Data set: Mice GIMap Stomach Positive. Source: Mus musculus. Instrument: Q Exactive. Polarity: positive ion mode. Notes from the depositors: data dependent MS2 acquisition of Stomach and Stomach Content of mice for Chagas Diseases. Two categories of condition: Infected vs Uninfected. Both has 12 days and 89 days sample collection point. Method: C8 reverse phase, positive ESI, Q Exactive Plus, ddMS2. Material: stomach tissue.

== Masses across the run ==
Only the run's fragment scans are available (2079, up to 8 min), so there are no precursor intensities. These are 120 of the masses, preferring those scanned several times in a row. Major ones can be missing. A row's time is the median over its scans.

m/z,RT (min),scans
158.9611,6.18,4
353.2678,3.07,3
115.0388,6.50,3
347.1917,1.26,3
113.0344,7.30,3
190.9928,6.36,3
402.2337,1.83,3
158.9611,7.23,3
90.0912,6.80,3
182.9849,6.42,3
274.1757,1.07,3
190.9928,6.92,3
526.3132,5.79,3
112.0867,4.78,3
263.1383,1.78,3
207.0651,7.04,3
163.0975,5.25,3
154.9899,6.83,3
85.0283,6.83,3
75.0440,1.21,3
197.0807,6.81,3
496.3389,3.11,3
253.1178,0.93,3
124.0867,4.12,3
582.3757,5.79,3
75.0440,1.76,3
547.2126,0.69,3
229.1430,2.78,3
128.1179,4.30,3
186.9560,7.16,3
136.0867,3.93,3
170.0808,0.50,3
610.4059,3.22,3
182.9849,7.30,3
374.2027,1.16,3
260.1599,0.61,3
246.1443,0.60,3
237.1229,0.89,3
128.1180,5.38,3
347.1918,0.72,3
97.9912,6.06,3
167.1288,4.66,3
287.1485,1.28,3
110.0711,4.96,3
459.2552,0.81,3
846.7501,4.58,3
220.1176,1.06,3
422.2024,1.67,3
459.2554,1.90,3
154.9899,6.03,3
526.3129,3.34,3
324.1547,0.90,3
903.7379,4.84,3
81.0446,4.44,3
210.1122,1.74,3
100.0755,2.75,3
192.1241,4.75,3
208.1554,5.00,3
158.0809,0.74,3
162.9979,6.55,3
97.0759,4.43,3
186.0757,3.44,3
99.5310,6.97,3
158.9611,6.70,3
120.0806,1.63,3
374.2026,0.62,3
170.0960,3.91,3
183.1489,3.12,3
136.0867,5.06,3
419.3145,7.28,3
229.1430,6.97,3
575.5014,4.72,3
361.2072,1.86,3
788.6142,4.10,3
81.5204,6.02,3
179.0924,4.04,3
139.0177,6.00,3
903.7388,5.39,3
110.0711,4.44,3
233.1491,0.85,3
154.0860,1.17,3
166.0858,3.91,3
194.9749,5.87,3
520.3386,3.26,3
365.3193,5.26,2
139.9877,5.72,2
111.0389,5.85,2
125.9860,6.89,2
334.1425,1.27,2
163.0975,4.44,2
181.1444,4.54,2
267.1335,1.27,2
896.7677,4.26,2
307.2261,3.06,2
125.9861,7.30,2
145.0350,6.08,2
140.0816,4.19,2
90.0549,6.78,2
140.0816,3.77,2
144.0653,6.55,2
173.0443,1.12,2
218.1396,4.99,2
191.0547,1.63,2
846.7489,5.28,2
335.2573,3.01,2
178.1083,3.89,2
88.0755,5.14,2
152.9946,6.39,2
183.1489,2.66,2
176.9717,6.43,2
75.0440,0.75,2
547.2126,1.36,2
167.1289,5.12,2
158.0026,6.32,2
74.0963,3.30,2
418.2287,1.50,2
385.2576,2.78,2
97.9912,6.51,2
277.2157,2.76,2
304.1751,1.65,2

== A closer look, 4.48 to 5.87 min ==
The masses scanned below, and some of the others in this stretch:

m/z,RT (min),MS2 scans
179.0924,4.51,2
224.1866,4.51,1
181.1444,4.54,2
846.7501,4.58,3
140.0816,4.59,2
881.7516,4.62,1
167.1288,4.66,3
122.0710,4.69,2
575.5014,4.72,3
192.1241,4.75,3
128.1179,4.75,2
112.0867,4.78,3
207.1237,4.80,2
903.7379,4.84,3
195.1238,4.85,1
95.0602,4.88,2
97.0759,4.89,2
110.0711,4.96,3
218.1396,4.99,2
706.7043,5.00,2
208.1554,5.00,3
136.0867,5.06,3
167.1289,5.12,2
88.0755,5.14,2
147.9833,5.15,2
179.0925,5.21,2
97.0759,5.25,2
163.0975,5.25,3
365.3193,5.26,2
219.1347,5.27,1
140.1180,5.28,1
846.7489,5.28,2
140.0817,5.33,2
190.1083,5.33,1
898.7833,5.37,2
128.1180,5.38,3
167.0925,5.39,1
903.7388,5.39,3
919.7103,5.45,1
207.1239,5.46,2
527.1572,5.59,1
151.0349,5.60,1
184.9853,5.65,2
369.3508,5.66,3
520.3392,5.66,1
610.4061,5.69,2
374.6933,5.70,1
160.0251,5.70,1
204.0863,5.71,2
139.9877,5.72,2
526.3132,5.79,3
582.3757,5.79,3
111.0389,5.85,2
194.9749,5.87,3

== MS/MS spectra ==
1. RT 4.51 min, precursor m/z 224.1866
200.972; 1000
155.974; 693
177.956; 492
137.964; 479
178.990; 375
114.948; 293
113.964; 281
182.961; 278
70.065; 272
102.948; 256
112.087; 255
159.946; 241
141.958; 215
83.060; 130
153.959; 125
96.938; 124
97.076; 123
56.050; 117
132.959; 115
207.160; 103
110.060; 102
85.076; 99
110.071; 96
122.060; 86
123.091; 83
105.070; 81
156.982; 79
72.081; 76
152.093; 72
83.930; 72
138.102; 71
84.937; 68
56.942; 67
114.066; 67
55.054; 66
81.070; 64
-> Neutral losses: NH3 to 207.160. Small ions: 152.093 C6H10N5+, 138.102 C7H12N3+, 123.091 C7H11N2+, 112.087 C5H10N3+, 110.071 C5H8N3+, 97.076 C5H9N2+, 85.076 C4H9N2+, 83.060 C4H7N2+.

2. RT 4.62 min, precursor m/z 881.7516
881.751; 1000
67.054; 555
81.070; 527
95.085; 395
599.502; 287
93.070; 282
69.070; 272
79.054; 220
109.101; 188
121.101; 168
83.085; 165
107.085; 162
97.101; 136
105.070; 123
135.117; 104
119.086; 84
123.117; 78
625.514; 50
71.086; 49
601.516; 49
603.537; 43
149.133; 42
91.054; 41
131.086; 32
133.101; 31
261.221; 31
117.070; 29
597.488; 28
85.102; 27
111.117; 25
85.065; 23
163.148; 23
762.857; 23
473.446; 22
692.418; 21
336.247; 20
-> Ion C55H102NaO6+, likely [M+Na]+ of C55H102O6; structure open. Estimated probability 0.90.
Peaks: 881.751 C55H102NaO6+ precursor; 625.514 C39H70NaO4+; 601.516 C37H70NaO4+; 599.502 C39H67O4+; 261.221 C18H29O+; 163.148 C12H19+; 149.133 C11H17+; 135.117 C10H15+; 133.101 C10H13+; 131.086 C10H11+; 123.117 C9H15+; 121.101 C9H13+; 119.086 C9H11+; 117.070 C9H9+; 111.117 C8H15+; 109.101 C8H13+; 107.085 C8H11+; 105.070 C8H9+; 97.101 C7H13+; 95.085 C7H11+; 93.070 C7H9+; 91.054 C7H7+; 85.102 C6H13+; 85.065 C5H9O+; 83.085 C6H11+; 81.070 C6H9+; 79.054 C6H7+; 71.086 C5H11+; 69.070 C5H9+; 67.054 C5H7+

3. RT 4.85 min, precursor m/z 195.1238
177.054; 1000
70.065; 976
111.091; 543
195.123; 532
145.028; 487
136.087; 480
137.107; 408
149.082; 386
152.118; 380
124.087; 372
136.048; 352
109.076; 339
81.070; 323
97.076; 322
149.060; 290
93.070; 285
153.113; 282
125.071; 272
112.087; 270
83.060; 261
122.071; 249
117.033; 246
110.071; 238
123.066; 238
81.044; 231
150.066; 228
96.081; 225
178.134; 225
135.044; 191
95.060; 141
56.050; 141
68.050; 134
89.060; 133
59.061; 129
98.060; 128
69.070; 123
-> Ion formula probably C9H15N4O+. This ion alone may not settle the call. Estimated probability 0.89.
Peaks: 195.123 C9H15N4O+ precursor; 153.113 C7H13N4+ loss of C2H2O; 152.118 C8H14N3+ loss of HNCO; 150.066 C7H8N3O+ loss of C2H7N; 149.082 C7H9N4+ loss of C2H6O; 137.107 C8H13N2+ loss of CH2N2O; 136.087 C7H10N3+ loss of C2H5NO; 125.071 C6H9N2O+ loss of C3H6N2; 124.087 C6H10N3+ loss of C3H5NO; 123.066 C5H7N4+ loss of C4H8O; 122.071 C6H8N3+ loss of C3H7NO; 112.087 C5H10N3+ loss of C4H5NO; 111.091 C6H11N2+ loss of C3H4N2O; 110.071 C5H8N3+ loss of C4H7NO; 109.076 C6H9N2+ loss of C3H6N2O; 98.060 C5H8NO+ loss of C4H7N3; 97.076 C5H9N2+ loss of C4H6N2O; 96.081 C6H10N+ loss of C3H5N3O; 95.060 C5H7N2+; 93.070 C7H9+; 83.060 C4H7N2+; 81.070 C6H9+; 81.044 C4H5N2+; 70.065 C4H8N+; 69.070 C5H9+; 68.050 C4H6N+; 59.061 C2H7N2+; 56.050 C3H6N+

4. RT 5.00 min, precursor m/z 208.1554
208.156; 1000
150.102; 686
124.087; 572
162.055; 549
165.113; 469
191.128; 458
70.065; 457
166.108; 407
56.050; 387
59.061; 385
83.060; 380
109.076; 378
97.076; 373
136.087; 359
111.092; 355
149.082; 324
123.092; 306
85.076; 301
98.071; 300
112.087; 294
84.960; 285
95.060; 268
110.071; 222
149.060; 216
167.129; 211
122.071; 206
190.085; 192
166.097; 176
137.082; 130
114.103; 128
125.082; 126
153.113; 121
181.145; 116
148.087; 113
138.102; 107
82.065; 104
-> Ion formula probably C10H18N5+. Estimated probability 0.71.
Peaks: 208.156 C10H18N5+ precursor; 191.128 C10H15N4+ loss of NH3; 181.145 C9H17N4+ loss of HCN; 167.129 C8H15N4+ loss of C2H3N; 166.108 C7H12N5+ loss of C3H6; 165.113 C8H13N4+ loss of C2H5N; 153.113 C7H13N4+ loss of C3H5N; 150.102 C8H12N3+ loss of C2H6N2; 149.082 C7H9N4+ loss of C3H9N; 148.087 C8H10N3+ loss of C2H8N2; 138.102 C7H12N3+ loss of C3H6N2; 137.082 C6H9N4+ loss of C4H9N; 136.087 C7H10N3+ loss of C3H8N2; 125.082 C5H9N4+ loss of C5H9N; 124.087 C6H10N3+ loss of C4H8N2; 123.092 C7H11N2+ loss of C3H7N3; 122.071 C6H8N3+ loss of C4H10N2; 114.103 C5H12N3+ loss of C5H6N2; 112.087 C5H10N3+ loss of C5H8N2; 111.092 C6H11N2+ loss of C4H7N3; 110.071 C5H8N3+ loss of C5H10N2; 109.076 C6H9N2+ loss of C4H9N3; 98.071 C4H8N3+; 97.076 C5H9N2+; 95.060 C5H7N2+; 85.076 C4H9N2+; 83.060 C4H7N2+; 82.065 C5H8N+; 70.065 C4H8N+; 59.061 C2H7N2+; 56.050 C3H6N+

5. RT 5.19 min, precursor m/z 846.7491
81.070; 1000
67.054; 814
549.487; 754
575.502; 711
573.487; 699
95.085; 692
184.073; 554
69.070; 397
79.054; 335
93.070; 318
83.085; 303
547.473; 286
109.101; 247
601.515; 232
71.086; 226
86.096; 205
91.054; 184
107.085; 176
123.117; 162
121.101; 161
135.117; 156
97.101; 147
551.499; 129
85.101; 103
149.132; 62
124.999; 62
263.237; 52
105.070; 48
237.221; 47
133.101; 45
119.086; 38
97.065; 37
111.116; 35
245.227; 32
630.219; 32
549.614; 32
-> Small ions: 149.132 C11H17+, 135.117 C10H15+, 123.117 C9H15+, 121.101 C9H13+, 109.101 C8H13+, 107.085 C8H11+, 97.101 C7H13+, 95.085 C7H11+, 93.070 C7H9+, 91.054 C7H7+, 86.096 C5H12N+, 85.101 C6H13+, 83.085 C6H11+, 81.070 C6H9+, 79.054 C6H7+, 71.086 C5H11+, 69.070 C5H9+, 67.054 C5H7+. Commonly read as 91.054 (benzyl or tropylium), though other structures fit.

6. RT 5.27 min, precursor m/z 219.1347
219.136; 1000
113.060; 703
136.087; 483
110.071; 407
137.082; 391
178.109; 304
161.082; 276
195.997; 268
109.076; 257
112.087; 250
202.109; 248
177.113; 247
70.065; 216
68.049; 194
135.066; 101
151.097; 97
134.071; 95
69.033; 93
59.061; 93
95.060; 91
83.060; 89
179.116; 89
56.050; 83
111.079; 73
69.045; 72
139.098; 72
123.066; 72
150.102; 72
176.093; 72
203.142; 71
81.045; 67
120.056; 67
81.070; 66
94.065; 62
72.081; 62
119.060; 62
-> Ion formula probably C10H15N6+. Estimated probability 0.57.
Peaks: 219.136 C10H15N6+ precursor; 202.109 C10H12N5+ loss of NH3; 179.116 C8H13N5+•; 178.109 C8H12N5+ loss of C2H3N; 176.093 C8H10N5+ loss of C2H5N; 161.082 C8H9N4+ loss of C2H6N2; 151.097 C7H11N4+ loss of C3H4N2; 150.102 C8H12N3+ loss of C2H3N3; 139.098 C6H11N4+ loss of C4H4N2; 137.082 C6H9N4+ loss of C4H6N2; 136.087 C7H10N3+ loss of C3H5N3; 135.066 C6H7N4+ loss of C4H8N2; 134.071 C7H8N3+ loss of C3H7N3; 123.066 C5H7N4+ loss of C5H8N2; 120.056 C6H6N3+ loss of C4H9N3; 119.060 C7H7N2+; 112.087 C5H10N3+; 110.071 C5H8N3+; 109.076 C6H9N2+; 95.060 C5H7N2+; 94.065 C6H8N+; 83.060 C4H7N2+; 81.070 C6H9+; 81.045 C4H5N2+; 72.081 C4H10N+; 70.065 C4H8N+; 69.045 C3H5N2+; 68.049 C4H6N+; 59.061 C2H7N2+; 56.050 C3H6N+

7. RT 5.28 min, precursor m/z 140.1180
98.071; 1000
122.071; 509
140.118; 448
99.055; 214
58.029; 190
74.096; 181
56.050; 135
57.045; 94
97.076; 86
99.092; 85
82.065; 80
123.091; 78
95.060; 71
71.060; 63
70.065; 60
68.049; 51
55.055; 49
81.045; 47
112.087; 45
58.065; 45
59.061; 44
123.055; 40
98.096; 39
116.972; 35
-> Ion C7H14N3+, likely [M+H]+ of C7H13N3; structure open. Estimated probability 0.86.
Peaks: 140.118 C7H14N3+ precursor; 123.091 C7H11N2+ loss of NH3; 112.087 C5H10N3+ loss of C2H4; 99.092 C5H11N2+ loss of C2H3N; 98.071 C4H8N3+ loss of C3H6; 97.076 C5H9N2+ loss of C2H5N; 95.060 C5H7N2+ loss of C2H7N; 82.065 C5H8N+ loss of C2H6N2; 81.045 C4H5N2+ loss of C3H9N; 74.096 C4H12N+ loss of C3H2N2; 71.060 C3H7N2+ loss of C4H7N; 70.065 C4H8N+ loss of C3H6N2; 68.049 C4H6N+ loss of C3H8N2; 59.061 C2H7N2+ loss of C5H7N; 58.065 C3H8N+ loss of C4H6N2; 57.045 C2H5N2+ loss of C5H9N; 56.050 C3H6N+ loss of C4H8N2; 55.055 C4H7+ loss of C3H7N3

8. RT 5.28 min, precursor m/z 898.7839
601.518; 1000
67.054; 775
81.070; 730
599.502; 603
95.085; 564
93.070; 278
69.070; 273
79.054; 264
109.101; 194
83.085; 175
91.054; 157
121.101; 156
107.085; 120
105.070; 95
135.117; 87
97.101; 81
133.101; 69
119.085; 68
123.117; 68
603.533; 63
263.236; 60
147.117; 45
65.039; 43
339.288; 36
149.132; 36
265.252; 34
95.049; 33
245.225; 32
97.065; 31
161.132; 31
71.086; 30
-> triacylglycerol; TG 54:5; C57H100O6; [M+NH4]+.
Peaks: 603.533 C39H71O4+; 601.518 C39H69O4+; 599.502 C39H67O4+; 263.236 C18H31O+; 147.117 C11H15+; 135.117 C10H15+; 133.101 C10H13+; 123.117 C9H15+; 121.101 C9H13+; 119.085 C9H11+; 109.101 C8H13+; 107.085 C8H11+; 105.070 C8H9+; 97.101 C7H13+; 95.085 C7H11+; 93.070 C7H9+; 91.054 C7H7+; 83.085 C6H11+; 81.070 C6H9+; 79.054 C6H7+; 69.070 C5H9+; 67.054 C5H7+; 65.039 C5H5+

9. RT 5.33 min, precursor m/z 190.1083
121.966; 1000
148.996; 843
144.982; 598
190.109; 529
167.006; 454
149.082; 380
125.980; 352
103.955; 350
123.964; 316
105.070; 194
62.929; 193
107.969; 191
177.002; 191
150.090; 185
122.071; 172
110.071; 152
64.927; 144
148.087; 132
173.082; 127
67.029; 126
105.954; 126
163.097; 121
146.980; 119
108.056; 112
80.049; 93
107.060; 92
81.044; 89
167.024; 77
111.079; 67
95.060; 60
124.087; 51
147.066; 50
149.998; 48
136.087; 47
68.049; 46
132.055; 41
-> Composition C9H12N5+; not identified further. This ion alone may not settle the call. Much of the strong signal is not assigned to this ion.

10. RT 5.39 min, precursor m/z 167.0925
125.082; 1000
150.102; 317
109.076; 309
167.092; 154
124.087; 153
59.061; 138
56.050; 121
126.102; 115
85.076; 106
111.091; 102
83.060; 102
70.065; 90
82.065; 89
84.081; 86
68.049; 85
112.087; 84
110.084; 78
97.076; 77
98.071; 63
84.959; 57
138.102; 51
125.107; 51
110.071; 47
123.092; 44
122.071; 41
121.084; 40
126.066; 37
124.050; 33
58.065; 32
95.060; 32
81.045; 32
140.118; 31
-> Ion C7H11N4O+, likely [M+H]+ of C7H10N4O; structure open. Estimated probability 0.89. Likely class: Organonitrogen compounds.
Possible structures for C7H10N4O [M+H]+ (probability): CC(=O)Nc1nc(C)nc(C)n1 (in silico), p=9%; CC(=O)Nc1nnc(C)c(C)n1 (in silico), p=5%; N-(4-amino-2-methylpyrimidin-5-yl)acetamide, CC(=O)Nc1cnc(C)nc1N, p=4%; none of these, p=82%
Peaks: 167.092 C7H11N4O+ precursor; 125.082 C5H9N4+ loss of C2H2O; 124.087 C6H10N3+ loss of HNCO; 122.071 C6H8N3+ loss of CH3NO; 112.087 C5H10N3+ loss of C2HNO; 111.091 C6H11N2+ loss of CN2O; 110.071 C5H8N3+ loss of C2H3NO; 109.076 C6H9N2+ loss of CH2N2O; 98.071 C4H8N3+ loss of C3H3NO; 97.076 C5H9N2+ loss of C2H2N2O; 85.076 C4H9N2+ loss of C3H2N2O; 84.081 C5H10N+ loss of C2HN3O; 83.060 C4H7N2+ loss of C3H4N2O; 82.065 C5H8N+ loss of C2H3N3O; 70.065 C4H8N+ loss of C3H3N3O; 68.049 C4H6N+ loss of C3H5N3O; 59.061 C2H7N2+; 56.050 C3H6N+

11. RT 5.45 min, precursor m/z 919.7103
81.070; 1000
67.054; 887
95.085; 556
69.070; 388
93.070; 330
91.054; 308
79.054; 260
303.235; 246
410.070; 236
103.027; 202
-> Elutes with scan 8, and together they fit one molecule, C57H100O6, as [M+NH4]+ there and [M+K]+ here. Going by this scan only: Ion formula probably C55H101KNaO6+. This ion alone may not settle the call. Estimated probability 0.74.
Peaks: 95.085 C7H11+; 93.070 C7H9+; 91.054 C7H7+; 81.070 C6H9+; 79.054 C6H7+; 69.070 C5H9+; 67.054 C5H7+

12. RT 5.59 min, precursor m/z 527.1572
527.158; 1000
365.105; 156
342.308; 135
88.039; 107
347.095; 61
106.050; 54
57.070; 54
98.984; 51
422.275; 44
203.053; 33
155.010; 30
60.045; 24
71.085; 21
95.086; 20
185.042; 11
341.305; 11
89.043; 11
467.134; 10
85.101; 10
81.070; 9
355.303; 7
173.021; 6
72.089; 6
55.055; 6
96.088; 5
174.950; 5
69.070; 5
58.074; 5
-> Ion C18H32NaO16+, likely [M+Na]+ of C18H32O16; structure open. Estimated probability 0.83.
Peaks: 527.158 C18H32NaO16+ precursor; 365.105 C12H22NaO11+; 347.095 C12H20NaO10+; 203.053 C6H12NaO6+; 185.042 C6H10NaO5+; 95.086 C7H11+; 85.101 C6H13+; 81.070 C6H9+; 71.085 C5H11+; 57.070 C4H9+

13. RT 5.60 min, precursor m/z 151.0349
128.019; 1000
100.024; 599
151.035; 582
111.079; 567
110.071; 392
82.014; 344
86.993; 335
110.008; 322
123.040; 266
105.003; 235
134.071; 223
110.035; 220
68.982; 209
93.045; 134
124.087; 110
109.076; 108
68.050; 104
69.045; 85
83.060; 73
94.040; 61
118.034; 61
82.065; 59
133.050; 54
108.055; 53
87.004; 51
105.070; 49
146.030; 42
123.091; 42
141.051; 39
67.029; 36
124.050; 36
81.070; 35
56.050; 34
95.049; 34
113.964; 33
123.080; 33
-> Reads as magnesium adduct ion (MgC5H7N2O2+). This scan alone may not settle the call. Estimated probability 0.78.

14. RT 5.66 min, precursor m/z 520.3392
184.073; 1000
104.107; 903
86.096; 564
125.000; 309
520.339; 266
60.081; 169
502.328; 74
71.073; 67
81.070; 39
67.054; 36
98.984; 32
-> Fragments are those of a lysophosphatidylcholine. Mass fits LPC 18:2, C26H50NO7P, as [M+H]+.
Peaks: 520.339 C26H51NO7P+ precursor; 502.328 C26H49NO6P+ loss of H2O; 184.073 C5H15NO4P+; 125.000 C2H6O4P+; 104.107 C5H14NO+; 86.096 C5H12N+; 60.081 C3H10N+

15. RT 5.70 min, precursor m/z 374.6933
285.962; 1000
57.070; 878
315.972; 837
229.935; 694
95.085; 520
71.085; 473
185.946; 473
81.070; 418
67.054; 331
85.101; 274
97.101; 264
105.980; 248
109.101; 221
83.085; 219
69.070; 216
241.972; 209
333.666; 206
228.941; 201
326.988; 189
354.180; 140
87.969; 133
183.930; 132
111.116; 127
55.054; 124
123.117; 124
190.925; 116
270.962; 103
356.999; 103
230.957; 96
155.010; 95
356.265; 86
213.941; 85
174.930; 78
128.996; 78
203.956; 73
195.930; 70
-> Small ions: 123.117 C9H15+, 111.116 C8H15+, 109.101 C8H13+, 97.101 C7H13+, 95.085 C7H11+, 85.101 C6H13+, 83.085 C6H11+, 81.070 C6H9+, 71.085 C5H11+, 69.070 C5H9+, 67.054 C5H7+, 57.070 C4H9+, 55.054 C4H7+.

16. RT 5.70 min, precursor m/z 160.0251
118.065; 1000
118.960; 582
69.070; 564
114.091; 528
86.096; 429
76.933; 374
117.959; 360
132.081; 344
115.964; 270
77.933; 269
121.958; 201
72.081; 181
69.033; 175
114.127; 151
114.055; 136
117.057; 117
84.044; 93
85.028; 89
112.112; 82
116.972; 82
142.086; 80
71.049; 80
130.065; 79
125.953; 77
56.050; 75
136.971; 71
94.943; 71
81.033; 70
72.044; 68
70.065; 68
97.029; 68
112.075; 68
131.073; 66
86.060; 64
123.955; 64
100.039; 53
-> Small ions: 100.039 C4H6NO2+, 97.029 C5H5O2+, 85.028 C4H5O2+, 84.044 C4H6NO+, 81.033 C5H5O+, 72.044 C3H6NO+, 56.050 C3H6N+.

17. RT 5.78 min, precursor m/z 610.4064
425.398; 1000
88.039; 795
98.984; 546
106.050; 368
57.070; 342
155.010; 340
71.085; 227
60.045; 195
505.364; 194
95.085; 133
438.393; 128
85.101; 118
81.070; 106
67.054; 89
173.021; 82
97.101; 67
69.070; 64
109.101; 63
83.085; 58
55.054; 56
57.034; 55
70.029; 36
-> Lipid LPS 24:0 (C30H60NO9P, [M+H]+); chains and positions are not fixed. Estimated probability 0.95.
Peaks: 505.364 C27H54O6P+; 438.393 C27H52NO3+; 425.398 C27H53O3+; 173.021 C3H10O6P+; 155.010 C3H8O5P+; 109.101 C8H13+; 106.050 C3H8NO3+; 98.984 H4O4P+; 97.101 C7H13+; 95.085 C7H11+; 88.039 C3H6NO2+; 85.101 C6H13+; 83.085 C6H11+; 81.070 C6H9+; 71.085 C5H11+; 69.070 C5H9+; 67.054 C5H7+; 60.045 C2H6NO+; 57.070 C4H9+; 57.034 C3H5O+; 55.054 C4H7+

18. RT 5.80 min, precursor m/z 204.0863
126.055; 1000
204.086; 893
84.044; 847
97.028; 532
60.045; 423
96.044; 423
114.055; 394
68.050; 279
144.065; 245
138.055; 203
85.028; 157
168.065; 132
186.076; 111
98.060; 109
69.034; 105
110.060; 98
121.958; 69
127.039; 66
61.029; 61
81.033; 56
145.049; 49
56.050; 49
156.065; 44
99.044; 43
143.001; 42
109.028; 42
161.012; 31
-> Composition C8H14NO5+; not identified further. Estimated probability 1.00. Likely class: Organooxygen compounds.
Peaks: 204.086 C8H14NO5+ precursor; 186.076 C8H12NO4+ loss of H2O; 168.065 C8H10NO3+ loss of 2 H2O; 156.065 C7H10NO3+ loss of CH4O2; 145.049 C6H9O4+ loss of C2H5NO; 144.065 C6H10NO3+ loss of C2H4O2; 138.055 C7H8NO2+; 127.039 C6H7O3+ loss of C2H7NO2; 126.055 C6H8NO2+ loss of C2H6O3; 114.055 C5H8NO2+ loss of C3H6O3; 110.060 C6H8NO+ loss of C2H6O4; 109.028 C6H5O2+; 99.044 C5H7O2+; 98.060 C5H8NO+; 97.028 C5H5O2+; 96.044 C5H6NO+; 85.028 C4H5O2+; 84.044 C4H6NO+; 81.033 C5H5O+; 69.034 C4H5O+; 68.050 C4H6N+; 61.029 C2H5O2+; 60.045 C2H6NO+; 56.050 C3H6N+

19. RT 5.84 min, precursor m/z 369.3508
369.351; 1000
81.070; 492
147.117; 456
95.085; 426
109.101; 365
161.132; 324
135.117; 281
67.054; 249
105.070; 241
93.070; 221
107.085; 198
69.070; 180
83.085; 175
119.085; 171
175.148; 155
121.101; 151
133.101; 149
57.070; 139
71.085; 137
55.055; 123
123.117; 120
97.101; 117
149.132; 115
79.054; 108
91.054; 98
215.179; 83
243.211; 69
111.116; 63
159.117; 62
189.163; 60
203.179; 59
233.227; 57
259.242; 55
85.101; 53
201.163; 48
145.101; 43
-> Composition C27H45+; not identified further. Estimated probability 1.00. Likely class: Steroids and steroid derivatives.
Peaks: 369.351 C27H45+ precursor; 259.242 C19H31+; 243.211 C18H27+; 233.227 C17H29+; 215.179 C16H23+; 203.179 C15H23+; 201.163 C15H21+; 189.163 C14H21+; 175.148 C13H19+; 161.132 C12H17+; 159.117 C12H15+; 149.132 C11H17+; 147.117 C11H15+; 145.101 C11H13+; 135.117 C10H15+; 133.101 C10H13+; 123.117 C9H15+; 121.101 C9H13+; 119.085 C9H11+; 111.116 C8H15+; 109.101 C8H13+; 107.085 C8H11+; 105.070 C8H9+; 97.101 C7H13+; 95.085 C7H11+; 93.070 C7H9+; 91.054 C7H7+; 85.101 C6H13+; 83.085 C6H11+; 81.070 C6H9+; 79.054 C6H7+; 71.085 C5H11+; 69.070 C5H9+; 67.054 C5H7+; 57.070 C4H9+; 55.055 C4H7+

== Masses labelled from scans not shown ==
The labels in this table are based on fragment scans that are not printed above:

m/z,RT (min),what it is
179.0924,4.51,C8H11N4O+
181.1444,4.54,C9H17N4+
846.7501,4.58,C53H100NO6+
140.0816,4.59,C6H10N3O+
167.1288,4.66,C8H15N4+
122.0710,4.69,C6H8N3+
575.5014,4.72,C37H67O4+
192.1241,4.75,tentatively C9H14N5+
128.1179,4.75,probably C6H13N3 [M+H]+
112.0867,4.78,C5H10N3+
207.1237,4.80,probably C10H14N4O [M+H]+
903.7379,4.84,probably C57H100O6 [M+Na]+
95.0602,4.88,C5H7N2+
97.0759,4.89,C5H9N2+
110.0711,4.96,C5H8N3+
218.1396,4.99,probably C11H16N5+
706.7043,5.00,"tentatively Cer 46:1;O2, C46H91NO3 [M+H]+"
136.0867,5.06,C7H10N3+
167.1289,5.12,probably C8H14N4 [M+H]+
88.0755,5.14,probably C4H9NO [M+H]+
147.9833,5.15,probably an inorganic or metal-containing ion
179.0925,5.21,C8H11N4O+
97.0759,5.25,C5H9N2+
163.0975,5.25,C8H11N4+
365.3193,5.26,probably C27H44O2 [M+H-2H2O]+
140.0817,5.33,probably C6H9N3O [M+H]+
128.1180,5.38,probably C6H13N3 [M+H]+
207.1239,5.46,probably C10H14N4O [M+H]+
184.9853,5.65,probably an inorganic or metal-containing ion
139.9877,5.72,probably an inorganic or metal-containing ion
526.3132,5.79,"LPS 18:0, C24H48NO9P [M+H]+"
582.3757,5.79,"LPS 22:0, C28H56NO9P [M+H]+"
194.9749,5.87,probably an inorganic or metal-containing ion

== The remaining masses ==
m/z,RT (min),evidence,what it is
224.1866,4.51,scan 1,unlabelled
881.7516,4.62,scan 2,probably C55H102O6 [M+Na]+
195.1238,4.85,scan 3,tentatively C9H15N4O+
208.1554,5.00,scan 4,tentatively C10H18N5+
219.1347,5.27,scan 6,tentatively C10H15N6+
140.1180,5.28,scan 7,probably C7H13N3 [M+H]+
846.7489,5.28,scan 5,unlabelled
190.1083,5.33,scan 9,probably C9H12N5+ (the spectrum may be mixed)
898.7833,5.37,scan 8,"TG 54:5, C57H100O6 [M+NH4]+"
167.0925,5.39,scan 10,probably C7H10N4O [M+H]+
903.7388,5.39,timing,probably [M+Na]+ of the molecule that gives 898.7833 (TG 54:5)
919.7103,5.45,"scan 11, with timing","tentatively C55H101KNaO6+, though it may just be [M+K]+ of the molecule that gives 898.7833 (TG 54:5)"
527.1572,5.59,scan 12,probably C18H32O16 [M+Na]+
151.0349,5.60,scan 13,probably a magnesium adduct ion
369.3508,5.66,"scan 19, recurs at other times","C27H45+ (perhaps background, or a peak's tail)"
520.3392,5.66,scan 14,"LPC 18:2, C26H50NO7P [M+H]+"
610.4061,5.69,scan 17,"LPS 24:0, C30H60NO9P [M+H]+"
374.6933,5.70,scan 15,unlabelled
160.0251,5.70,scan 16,unlabelled
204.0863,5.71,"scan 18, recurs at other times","C8H14NO5+ (perhaps background, or a peak's tail)"
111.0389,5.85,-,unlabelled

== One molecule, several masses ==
- At 5.37 min, 2 masses probably come from one molecule, TG 54:5 (C57H100O6): 898.7833 [M+NH4]+ and 903.7388 [M+Na]+.